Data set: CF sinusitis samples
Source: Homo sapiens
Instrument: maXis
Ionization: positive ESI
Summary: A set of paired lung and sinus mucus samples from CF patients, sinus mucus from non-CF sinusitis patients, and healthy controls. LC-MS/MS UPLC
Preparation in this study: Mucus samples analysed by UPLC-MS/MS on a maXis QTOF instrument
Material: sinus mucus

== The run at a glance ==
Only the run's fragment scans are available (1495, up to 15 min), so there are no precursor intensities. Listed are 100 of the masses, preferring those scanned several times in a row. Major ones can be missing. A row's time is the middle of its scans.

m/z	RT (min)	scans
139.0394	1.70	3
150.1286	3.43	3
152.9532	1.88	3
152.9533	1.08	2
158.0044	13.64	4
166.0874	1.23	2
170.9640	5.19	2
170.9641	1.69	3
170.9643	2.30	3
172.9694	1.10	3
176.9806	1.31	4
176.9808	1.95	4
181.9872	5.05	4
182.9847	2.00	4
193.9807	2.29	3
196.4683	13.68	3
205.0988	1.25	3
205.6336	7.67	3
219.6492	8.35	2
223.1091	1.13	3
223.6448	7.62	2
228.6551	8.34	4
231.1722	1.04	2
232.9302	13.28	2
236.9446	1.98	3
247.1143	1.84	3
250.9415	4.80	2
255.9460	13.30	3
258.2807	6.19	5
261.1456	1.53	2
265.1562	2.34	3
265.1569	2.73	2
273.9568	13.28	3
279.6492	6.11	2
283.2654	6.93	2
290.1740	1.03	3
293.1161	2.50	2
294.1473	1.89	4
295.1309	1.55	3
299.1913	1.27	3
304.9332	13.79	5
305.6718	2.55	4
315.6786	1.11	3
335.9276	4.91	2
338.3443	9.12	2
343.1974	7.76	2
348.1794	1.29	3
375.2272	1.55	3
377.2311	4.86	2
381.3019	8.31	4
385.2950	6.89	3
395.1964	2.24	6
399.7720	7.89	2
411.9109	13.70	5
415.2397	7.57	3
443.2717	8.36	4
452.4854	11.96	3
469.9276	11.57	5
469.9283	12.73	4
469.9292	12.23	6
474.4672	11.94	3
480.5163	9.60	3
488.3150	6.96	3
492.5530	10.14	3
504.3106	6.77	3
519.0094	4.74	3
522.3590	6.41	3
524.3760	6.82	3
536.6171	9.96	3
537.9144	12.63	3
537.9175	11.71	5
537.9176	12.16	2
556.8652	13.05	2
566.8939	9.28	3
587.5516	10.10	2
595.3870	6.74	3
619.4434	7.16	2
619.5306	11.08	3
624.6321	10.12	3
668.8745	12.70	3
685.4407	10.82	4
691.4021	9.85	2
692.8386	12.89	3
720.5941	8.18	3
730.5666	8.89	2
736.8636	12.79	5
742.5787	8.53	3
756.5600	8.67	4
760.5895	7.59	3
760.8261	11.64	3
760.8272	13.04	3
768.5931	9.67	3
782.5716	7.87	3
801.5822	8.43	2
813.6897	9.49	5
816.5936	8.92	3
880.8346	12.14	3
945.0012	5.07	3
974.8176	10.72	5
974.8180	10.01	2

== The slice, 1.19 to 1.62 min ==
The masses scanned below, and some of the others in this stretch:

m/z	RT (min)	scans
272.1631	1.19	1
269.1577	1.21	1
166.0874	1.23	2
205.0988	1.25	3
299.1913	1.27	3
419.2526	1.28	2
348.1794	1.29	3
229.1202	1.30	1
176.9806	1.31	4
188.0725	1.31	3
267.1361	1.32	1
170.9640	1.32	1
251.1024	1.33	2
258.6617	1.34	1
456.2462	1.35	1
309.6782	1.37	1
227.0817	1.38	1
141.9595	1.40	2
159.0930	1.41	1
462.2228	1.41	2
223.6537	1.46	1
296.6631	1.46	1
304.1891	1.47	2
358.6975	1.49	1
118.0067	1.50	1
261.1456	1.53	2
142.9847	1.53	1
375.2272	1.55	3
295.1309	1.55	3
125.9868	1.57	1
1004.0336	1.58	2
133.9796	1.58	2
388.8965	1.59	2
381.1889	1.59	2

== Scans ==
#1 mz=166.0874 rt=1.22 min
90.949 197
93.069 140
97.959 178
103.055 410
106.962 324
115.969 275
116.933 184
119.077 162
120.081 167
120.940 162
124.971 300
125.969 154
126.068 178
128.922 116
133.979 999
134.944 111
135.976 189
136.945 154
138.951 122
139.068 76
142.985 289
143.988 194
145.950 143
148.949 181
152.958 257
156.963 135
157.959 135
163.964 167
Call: Ion C9H12NO2+, likely [M+H]+ of C9H11NO2; structure open. Some main peaks are unassigned, so the spectrum may be mixed.

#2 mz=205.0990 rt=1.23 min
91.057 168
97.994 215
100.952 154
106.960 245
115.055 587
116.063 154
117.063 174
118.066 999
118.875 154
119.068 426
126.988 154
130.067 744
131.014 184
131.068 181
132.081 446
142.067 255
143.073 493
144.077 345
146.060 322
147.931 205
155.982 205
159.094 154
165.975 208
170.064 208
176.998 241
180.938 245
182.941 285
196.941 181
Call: Ion C11H13N2O2+, likely [M+H]+ of C11H12N2O2; structure open. Some main peaks are unassigned, so the spectrum may be mixed.

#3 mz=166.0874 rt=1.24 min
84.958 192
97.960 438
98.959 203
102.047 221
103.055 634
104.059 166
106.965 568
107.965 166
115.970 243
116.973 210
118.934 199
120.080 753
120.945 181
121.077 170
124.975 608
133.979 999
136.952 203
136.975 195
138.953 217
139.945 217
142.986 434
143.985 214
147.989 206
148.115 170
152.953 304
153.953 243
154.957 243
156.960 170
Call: Ion formula C9H12NO2+; adduct and structure open. Some main peaks are unassigned, so the spectrum may be mixed.

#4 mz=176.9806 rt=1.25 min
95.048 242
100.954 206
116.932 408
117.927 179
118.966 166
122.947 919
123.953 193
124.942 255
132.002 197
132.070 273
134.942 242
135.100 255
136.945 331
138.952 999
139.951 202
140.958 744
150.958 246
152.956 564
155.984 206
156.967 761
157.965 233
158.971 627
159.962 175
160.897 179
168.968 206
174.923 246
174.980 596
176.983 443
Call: Reads as inorganic or metal-containing ion. Confidence 0.80.

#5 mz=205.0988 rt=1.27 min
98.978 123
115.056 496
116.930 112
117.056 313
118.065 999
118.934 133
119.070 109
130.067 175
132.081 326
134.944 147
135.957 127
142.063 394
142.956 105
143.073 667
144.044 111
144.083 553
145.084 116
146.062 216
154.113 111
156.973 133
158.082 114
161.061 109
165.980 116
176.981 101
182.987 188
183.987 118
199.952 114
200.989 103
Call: Ion C11H13N2O2+, likely [M+H]+ of C11H12N2O2; structure open. Some main peaks are unassigned, so the spectrum may be mixed.

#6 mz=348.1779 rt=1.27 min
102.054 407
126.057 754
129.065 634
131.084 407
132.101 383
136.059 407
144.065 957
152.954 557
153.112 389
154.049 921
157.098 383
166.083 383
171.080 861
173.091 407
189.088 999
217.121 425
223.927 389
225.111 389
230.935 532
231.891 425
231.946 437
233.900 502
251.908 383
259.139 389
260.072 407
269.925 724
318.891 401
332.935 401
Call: Ion formula probably C14H26N3O7+. A better scan would help confirm this. Some main peaks are unassigned, so the spectrum may be mixed.

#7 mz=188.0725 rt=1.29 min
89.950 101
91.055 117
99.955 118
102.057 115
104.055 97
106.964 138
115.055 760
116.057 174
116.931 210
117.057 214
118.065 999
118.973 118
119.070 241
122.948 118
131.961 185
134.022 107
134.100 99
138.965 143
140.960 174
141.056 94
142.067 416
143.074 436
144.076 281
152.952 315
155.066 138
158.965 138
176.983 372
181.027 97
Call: Ion formula C11H10NO2+; adduct and structure open. Some main peaks are unassigned, so the spectrum may be mixed.

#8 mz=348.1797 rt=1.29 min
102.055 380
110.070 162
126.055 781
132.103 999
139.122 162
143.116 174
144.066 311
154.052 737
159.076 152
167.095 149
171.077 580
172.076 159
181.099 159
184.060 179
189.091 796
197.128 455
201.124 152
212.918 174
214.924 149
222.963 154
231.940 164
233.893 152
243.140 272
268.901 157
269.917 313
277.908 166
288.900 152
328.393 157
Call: Ion formula probably C14H26N3O7+.

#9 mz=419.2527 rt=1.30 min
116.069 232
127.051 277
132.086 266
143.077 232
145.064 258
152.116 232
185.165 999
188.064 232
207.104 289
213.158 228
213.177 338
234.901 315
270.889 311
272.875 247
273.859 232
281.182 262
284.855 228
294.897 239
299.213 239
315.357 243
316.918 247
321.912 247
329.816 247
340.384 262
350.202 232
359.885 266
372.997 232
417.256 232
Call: No confident match or formula.

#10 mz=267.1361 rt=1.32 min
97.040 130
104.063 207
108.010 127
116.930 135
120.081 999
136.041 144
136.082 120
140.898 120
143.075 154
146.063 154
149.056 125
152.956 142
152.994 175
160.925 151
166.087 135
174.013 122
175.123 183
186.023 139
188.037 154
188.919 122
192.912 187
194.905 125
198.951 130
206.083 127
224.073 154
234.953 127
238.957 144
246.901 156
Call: Ion formula probably C13H19N2O4+. A better scan would help confirm this. Some main peaks are unassigned, so the spectrum may be mixed.

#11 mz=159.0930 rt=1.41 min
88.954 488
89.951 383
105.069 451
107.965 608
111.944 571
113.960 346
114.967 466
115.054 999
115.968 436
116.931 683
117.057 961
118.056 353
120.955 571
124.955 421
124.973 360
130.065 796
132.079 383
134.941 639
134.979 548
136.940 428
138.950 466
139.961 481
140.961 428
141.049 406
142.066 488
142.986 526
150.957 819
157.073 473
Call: Ion formula probably C10H11N2+. Some main peaks are unassigned, so the spectrum may be mixed.

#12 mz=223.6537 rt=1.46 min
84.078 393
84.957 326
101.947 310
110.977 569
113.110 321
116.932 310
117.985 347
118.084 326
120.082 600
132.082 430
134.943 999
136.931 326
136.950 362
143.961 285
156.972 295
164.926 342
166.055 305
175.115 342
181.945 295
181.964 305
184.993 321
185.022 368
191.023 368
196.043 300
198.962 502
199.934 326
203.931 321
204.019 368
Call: Unassigned.

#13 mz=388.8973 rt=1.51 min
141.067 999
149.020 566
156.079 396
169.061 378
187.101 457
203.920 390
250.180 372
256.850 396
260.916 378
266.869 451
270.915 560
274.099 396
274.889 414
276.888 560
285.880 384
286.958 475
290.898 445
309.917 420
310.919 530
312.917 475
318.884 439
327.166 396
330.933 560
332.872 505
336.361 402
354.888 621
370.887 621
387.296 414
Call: Reads as inorganic or metal-containing ion. Confidence 0.65.

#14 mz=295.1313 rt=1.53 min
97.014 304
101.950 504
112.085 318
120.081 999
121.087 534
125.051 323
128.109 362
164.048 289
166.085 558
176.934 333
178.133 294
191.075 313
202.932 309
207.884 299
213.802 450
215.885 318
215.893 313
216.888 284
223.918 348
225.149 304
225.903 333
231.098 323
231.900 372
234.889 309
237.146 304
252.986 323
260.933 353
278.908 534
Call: Ion C14H19N2O5+, likely [M+H]+ of C14H18N2O5; structure open. Some main peaks are unassigned, so the spectrum may be mixed.

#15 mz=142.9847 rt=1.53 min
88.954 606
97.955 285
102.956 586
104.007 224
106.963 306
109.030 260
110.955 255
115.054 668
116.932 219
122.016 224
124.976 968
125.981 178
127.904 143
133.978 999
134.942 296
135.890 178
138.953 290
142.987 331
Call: Reads as inorganic or metal-containing ion. Confidence 0.65.

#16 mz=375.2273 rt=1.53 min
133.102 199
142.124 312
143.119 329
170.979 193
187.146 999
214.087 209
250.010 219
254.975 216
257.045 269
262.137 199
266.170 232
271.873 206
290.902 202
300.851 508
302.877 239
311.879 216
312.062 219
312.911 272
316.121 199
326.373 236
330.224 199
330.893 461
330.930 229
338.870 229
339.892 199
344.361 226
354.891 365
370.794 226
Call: Unassigned.

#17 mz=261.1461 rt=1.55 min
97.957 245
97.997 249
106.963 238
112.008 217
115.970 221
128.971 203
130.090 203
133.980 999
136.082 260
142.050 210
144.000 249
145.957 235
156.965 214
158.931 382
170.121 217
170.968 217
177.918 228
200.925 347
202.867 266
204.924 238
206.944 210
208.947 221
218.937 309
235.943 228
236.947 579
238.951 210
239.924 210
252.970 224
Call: Not annotated.

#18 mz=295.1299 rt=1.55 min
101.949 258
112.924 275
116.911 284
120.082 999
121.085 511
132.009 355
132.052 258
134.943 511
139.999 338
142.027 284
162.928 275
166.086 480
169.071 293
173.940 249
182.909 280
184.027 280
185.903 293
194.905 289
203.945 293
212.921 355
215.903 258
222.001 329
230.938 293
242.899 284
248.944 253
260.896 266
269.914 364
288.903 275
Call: Ion formula C14H19N2O5+; adduct and structure open. A better scan would help confirm this. Some main peaks are unassigned, so the spectrum may be mixed.

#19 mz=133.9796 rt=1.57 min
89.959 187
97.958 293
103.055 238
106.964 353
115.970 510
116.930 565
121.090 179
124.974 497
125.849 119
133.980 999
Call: Reads as inorganic or metal-containing ion. Confidence 0.80.

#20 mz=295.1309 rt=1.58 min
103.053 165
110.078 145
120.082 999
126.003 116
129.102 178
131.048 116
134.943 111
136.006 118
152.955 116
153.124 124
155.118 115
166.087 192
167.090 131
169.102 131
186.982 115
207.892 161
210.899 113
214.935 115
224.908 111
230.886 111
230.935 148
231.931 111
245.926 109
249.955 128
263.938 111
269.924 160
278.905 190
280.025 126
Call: Ion formula C14H19N2O5+; adduct and structure open. Some main peaks are unassigned, so the spectrum may be mixed.

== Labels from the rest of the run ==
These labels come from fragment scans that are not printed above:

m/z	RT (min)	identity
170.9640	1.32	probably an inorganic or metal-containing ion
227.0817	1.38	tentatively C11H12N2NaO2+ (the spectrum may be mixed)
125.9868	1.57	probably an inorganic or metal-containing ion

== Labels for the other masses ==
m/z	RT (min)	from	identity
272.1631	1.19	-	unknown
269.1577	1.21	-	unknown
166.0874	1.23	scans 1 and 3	probably C9H11NO2 [M+H]+ (the spectrum may be mixed)
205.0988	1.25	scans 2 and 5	probably C11H12N2O2 [M+H]+ (the spectrum may be mixed)
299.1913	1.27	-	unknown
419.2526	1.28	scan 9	unknown
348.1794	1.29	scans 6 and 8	tentatively C14H26N3O7+ (the spectrum may be mixed)
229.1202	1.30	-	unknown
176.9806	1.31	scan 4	probably an inorganic or metal-containing ion
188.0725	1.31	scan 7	probably C11H10NO2+ (the spectrum may be mixed)
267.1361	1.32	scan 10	tentatively C13H19N2O4+ (the spectrum may be mixed)
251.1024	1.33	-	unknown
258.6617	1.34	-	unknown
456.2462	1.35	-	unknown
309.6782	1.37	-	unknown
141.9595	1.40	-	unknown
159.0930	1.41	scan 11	tentatively C10H11N2+ (the spectrum may be mixed)
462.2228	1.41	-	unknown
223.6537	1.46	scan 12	unknown
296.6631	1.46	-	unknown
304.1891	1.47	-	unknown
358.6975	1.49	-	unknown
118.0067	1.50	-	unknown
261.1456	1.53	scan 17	unknown
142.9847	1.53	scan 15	probably an inorganic or metal-containing ion
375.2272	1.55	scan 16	unknown
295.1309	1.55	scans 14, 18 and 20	probably C14H18N2O5 [M+H]+ (the spectrum may be mixed)
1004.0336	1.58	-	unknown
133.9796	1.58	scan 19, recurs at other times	probably an inorganic or metal-containing ion (perhaps background, or a peak's tail)
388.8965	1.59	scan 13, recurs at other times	probably an inorganic or metal-containing ion (perhaps background, or a peak's tail)
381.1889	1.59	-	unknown